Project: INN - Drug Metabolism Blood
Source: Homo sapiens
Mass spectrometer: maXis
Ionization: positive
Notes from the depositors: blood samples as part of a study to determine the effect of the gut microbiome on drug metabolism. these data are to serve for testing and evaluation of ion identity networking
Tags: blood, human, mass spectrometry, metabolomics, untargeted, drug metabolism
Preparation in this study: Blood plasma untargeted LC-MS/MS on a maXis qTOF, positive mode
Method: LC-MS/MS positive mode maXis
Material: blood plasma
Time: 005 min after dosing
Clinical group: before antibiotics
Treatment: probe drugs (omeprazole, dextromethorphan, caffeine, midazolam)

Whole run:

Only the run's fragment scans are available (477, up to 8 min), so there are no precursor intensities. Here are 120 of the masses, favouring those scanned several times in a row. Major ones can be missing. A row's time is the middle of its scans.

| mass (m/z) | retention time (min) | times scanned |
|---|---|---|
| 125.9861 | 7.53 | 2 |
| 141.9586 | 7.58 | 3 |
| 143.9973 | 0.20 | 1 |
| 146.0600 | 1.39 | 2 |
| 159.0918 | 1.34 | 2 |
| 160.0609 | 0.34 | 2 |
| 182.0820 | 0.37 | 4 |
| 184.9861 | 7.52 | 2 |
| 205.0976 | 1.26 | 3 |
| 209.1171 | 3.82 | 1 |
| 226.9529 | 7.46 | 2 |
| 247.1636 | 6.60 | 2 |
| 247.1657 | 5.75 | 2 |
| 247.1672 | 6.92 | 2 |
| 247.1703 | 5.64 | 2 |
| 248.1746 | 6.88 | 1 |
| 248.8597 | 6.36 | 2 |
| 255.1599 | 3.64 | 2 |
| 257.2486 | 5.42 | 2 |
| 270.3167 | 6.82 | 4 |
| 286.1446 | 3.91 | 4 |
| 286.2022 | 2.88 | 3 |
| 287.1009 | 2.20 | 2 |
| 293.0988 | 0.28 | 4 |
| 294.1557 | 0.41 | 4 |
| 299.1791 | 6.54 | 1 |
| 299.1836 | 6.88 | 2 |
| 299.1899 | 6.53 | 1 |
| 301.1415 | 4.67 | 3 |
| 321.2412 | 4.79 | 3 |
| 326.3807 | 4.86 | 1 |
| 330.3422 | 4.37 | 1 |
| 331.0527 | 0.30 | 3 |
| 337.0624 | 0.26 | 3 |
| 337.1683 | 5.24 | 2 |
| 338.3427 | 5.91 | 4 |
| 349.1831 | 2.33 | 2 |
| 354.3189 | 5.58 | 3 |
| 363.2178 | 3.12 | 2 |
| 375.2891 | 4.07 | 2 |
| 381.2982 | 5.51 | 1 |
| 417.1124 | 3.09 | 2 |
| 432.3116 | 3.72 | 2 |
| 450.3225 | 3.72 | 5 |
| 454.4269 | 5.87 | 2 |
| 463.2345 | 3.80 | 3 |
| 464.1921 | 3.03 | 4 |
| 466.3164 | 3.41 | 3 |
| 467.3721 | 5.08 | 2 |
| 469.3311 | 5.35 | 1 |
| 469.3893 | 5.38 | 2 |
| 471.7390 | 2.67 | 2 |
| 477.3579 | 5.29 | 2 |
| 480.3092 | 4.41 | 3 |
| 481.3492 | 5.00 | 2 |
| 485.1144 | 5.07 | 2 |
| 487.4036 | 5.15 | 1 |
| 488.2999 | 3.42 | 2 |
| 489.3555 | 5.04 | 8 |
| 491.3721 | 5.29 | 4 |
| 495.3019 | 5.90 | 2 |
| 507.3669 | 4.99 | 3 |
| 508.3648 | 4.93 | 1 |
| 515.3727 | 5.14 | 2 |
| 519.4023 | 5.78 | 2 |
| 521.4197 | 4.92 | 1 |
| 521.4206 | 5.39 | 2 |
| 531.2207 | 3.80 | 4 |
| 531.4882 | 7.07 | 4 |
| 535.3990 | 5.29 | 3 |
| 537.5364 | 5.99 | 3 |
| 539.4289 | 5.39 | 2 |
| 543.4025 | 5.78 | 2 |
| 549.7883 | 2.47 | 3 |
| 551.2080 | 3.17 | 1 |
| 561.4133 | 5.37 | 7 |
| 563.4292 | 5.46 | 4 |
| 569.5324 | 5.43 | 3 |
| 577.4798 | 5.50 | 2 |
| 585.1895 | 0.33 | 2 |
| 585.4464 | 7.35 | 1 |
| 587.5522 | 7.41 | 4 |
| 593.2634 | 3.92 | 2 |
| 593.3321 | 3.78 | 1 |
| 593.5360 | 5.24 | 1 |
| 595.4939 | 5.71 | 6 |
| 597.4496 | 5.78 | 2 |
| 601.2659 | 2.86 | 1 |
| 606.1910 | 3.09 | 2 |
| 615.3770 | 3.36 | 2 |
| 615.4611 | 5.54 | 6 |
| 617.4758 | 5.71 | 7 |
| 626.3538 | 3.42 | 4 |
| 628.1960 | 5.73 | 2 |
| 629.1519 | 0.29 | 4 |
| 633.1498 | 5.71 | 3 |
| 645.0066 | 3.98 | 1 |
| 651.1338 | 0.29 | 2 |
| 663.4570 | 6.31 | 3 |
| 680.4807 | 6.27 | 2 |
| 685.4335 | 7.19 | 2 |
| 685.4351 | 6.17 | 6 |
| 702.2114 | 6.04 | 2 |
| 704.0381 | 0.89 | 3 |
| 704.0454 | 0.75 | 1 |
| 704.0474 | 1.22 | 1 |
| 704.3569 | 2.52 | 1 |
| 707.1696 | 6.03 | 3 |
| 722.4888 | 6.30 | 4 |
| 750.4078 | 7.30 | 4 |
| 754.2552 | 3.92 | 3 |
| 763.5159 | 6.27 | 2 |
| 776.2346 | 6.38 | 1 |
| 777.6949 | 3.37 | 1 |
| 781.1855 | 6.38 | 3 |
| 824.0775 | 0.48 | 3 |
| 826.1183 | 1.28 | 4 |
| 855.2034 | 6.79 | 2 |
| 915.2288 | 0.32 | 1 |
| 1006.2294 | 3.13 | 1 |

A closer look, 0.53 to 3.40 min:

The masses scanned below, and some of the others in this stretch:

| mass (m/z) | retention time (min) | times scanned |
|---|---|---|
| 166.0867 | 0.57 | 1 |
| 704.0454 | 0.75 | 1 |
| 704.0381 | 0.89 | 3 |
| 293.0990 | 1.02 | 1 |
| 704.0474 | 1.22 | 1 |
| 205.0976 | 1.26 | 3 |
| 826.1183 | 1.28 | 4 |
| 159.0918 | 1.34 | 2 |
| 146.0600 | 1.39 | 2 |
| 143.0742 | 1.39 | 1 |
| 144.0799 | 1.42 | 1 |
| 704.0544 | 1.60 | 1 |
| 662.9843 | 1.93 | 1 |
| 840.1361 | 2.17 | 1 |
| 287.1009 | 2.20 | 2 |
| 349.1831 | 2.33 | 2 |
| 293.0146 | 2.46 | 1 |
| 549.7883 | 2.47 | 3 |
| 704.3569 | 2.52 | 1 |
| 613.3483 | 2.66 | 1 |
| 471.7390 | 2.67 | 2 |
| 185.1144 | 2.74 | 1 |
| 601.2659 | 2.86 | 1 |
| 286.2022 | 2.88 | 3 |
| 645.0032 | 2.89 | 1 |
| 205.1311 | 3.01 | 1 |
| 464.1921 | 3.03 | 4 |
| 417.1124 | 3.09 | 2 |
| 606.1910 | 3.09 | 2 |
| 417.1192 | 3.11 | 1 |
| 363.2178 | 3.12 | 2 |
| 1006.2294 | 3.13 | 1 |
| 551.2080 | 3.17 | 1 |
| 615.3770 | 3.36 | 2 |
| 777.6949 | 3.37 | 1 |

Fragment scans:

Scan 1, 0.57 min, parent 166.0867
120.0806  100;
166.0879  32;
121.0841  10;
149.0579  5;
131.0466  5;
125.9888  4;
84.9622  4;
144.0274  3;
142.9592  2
Likely formula C9H11NO2 ([M+H]+, ion C9H12NO2+). This scan alone may not settle the call.
Annotated peaks:
- 166.0879 = precursor
- 149.0579 = C9H9O2+ (NH3 lost)
- 120.0806 = C8H10N+ (CH2O2 lost)
Ranked candidates for C9H11NO2 [M+H]+:
- 29% Phenylalanine, NC(Cc1ccccc1)C(=O)O
- 71% none of these

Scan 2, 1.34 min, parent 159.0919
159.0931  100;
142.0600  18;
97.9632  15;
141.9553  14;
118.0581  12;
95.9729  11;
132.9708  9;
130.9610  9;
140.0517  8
Composition C10H11N2+; not identified further. This scan alone may not settle the call.

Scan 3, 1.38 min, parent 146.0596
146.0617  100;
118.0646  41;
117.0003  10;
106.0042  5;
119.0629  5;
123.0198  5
Composition C9H8NO+; not identified further.
Annotated peaks:
- 146.0617 = precursor
- 118.0646 = C8H8N+ (CO lost)

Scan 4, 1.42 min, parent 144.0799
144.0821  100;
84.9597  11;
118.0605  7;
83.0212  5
Composition C10H10N+; not identified further. This scan alone may not settle the call.

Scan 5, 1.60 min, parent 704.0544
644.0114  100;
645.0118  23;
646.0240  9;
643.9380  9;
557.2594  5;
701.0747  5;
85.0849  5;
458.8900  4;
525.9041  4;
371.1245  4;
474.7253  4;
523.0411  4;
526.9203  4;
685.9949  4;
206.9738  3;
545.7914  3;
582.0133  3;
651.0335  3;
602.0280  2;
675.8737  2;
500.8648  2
C18H21F3N3O23+ fits the precursor's mass; [M+H]+ of C18H20F3N3O23. Structure not assigned.
Annotated peaks:
- 646.0240 = C15H18F2N3O23+ (C3H3F lost)

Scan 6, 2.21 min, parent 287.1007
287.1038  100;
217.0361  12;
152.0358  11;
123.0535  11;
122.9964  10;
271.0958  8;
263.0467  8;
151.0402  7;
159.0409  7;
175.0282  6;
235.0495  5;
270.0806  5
[M+Na]+ of C13H16N2O4; a weak lead is Phenylacetylglutamine, NC(=O)CCC(NC(=O)Cc1ccccc1)C(=O)O or something close to it. This scan alone may not settle the call.
Annotated peaks:
- 152.0358 = C7H6NO3+
- 151.0402 = C8H7O3+
Ranked candidates for C13H16N2O4 [M+Na]+:
- 27% Phenylacetylglutamine, NC(=O)CCC(NC(=O)Cc1ccccc1)C(=O)O
- 73% none of these

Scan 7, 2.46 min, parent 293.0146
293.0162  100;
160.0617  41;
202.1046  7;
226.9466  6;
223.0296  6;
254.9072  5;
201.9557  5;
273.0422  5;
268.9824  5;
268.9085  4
[M+Na]+ of C9H10N4O2S2, probably sulfamethizole, Cc1nnc(NS(=O)(=O)c2ccc(N)cc2)s1. Class: Benzene and substituted derivatives. Another ion of the same compound would help confirm this.
Annotated peaks:
- 293.0162 = precursor
- 223.0296 = C8H7N4O2S+ (CH3NaS lost)

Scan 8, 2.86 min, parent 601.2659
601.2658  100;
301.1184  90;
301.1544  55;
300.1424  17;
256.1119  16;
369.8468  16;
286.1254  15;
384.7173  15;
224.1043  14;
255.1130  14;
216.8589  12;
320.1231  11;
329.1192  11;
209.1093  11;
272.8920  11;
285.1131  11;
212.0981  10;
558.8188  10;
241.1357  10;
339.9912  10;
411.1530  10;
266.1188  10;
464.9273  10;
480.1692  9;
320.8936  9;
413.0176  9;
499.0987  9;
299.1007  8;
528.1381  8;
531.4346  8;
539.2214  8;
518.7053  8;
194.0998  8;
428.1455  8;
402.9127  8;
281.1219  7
Likely formula C33H36N4O7 ([M+H]+, ion C33H37N4O7+). This scan alone may not settle the call.
Annotated peaks:
- 601.2658 = precursor
- 539.2214 = C32H31N2O6+ (CH6N2O lost)
- 411.1530 = C22H23N2O6+
- 329.1192 = C22H17O3+
- 320.1231 = C15H18N3O5+
- 301.1544 = C17H21N2O3+
- 301.1184 = C16H17N2O4+
- 300.1424 = C14H22NO6+
- 266.1188 = C17H16NO2+
- 255.1130 = C15H15N2O2+
- 241.1357 = C15H17N2O+
- 224.1043 = C10H14N3O3+
- 209.1093 = C14H13N2+

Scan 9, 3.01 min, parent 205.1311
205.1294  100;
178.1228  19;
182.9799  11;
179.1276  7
Composition C10H18N2NaO+; not identified further. This scan alone may not settle the call.

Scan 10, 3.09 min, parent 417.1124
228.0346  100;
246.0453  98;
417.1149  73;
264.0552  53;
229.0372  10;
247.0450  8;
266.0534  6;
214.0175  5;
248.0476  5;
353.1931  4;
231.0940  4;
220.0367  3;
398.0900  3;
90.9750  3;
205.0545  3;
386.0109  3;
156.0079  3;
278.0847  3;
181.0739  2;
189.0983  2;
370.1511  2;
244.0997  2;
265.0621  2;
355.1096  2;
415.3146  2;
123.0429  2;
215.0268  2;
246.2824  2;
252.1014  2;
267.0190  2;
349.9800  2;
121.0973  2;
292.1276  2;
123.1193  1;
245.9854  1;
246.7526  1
Formula candidates: C20H21N2O6S+ 0.09.

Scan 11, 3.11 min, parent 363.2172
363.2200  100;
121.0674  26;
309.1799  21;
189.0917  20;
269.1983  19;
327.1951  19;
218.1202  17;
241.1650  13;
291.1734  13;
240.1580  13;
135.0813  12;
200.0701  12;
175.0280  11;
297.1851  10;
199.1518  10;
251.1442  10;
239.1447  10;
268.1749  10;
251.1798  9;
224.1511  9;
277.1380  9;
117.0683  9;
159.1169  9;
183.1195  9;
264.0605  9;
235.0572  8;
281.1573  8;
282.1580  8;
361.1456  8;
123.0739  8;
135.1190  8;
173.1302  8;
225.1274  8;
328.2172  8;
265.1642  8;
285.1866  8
Composition C21H31O5+; not identified further. This scan alone may not settle the call.

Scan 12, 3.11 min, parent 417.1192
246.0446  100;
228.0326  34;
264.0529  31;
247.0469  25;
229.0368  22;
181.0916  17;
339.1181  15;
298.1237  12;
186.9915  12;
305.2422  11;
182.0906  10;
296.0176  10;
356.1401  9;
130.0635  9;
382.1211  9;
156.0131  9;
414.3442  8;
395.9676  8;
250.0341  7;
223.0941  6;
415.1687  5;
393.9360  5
Formula candidates: C20H19F2N4O2S+ 0.83. If right, neutral C20H18F2N4O2S, [M+H]+. If C20H19F2N4O2S+: fragments: 339.1181 C19H19N2O2S+, 298.1237 C18H17FNO2+, 229.0368 C8H7F2N4S+, 130.0635 C9H8N+.

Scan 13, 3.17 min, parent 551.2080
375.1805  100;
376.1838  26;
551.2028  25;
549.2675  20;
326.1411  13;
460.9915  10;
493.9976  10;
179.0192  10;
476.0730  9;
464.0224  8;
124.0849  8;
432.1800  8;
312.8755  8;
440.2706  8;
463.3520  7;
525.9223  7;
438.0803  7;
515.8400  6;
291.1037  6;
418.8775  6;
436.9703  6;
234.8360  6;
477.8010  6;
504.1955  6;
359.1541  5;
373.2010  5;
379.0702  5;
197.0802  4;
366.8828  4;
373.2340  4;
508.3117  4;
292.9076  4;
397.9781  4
Ion formula probably C25H36NaO12+. This scan alone may not settle the call.
Annotated peaks:
- 359.1541 = C13H27O11+
- 179.0192 = C5H7O7+

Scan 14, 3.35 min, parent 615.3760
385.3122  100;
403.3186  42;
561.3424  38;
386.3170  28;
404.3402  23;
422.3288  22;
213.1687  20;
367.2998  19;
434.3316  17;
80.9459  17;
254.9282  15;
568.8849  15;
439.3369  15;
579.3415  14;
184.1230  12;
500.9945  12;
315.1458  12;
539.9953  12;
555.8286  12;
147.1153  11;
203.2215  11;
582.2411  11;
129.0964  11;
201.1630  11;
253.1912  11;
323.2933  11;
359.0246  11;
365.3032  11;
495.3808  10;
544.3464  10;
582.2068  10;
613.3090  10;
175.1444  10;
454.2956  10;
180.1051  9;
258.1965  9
Ion formula probably C32H55O11+.
Annotated peaks:
- 561.3424 = C32H49O8+ (3 H2O lost)
- 439.3369 = C26H47O5+
- 403.3186 = C26H43O3+
- 385.3122 = C26H41O2+
- 365.3032 = C23H41O3+
- 323.2933 = C21H39O2+
- 315.1458 = C15H23O7+
- 201.1630 = C15H21+
- 147.1153 = C11H15+

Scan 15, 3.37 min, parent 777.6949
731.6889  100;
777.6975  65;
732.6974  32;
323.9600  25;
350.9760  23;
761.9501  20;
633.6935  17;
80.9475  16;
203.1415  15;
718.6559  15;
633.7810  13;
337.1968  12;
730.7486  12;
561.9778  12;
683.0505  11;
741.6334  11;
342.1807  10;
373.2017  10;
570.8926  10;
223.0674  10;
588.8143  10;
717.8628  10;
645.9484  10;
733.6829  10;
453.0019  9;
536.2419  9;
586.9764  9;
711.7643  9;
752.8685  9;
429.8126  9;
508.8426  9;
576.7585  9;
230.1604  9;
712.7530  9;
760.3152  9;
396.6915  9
Composition C47H94NaO6+; not identified further. This scan alone may not settle the call.

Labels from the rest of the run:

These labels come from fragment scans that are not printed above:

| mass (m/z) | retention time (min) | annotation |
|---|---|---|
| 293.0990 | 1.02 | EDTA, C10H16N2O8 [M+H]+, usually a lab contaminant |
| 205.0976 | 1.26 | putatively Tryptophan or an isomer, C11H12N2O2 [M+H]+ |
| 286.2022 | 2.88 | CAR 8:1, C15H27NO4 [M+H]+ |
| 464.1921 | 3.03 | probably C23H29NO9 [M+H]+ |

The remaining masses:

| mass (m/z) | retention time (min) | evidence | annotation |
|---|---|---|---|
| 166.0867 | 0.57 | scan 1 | probably C9H11NO2 [M+H]+ |
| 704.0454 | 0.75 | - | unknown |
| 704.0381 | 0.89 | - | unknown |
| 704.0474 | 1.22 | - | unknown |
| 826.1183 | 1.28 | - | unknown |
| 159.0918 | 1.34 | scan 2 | probably C10H11N2+ |
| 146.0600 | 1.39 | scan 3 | C9H8NO+ |
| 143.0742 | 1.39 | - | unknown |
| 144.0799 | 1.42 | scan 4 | probably C10H10N+ |
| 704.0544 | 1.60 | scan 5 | probably C18H20F3N3O23 [M+H]+ |
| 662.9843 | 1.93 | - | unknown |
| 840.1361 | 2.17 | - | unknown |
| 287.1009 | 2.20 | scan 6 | tentatively Phenylacetylglutamine or an isomer, C13H16N2O4 [M+Na]+ |
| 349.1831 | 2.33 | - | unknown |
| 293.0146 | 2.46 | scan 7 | likely sulfamethizole, C9H10N4O2S2 [M+Na]+, often an added standard |
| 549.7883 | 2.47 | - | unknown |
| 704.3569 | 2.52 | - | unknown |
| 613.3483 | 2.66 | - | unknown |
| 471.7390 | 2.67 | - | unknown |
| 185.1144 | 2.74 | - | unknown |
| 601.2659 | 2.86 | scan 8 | probably C33H36N4O7 [M+H]+ |
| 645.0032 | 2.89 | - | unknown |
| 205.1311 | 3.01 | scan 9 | probably C10H18N2NaO+ |
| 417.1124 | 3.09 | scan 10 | unknown |
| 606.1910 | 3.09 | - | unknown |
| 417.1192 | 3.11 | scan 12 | unknown |
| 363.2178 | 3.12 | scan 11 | probably C21H31O5+ |
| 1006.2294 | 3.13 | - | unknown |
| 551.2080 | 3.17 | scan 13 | tentatively C25H36NaO12+ |
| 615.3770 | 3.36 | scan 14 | tentatively C32H55O11+ |
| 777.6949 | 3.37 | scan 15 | probably C47H94NaO6+ |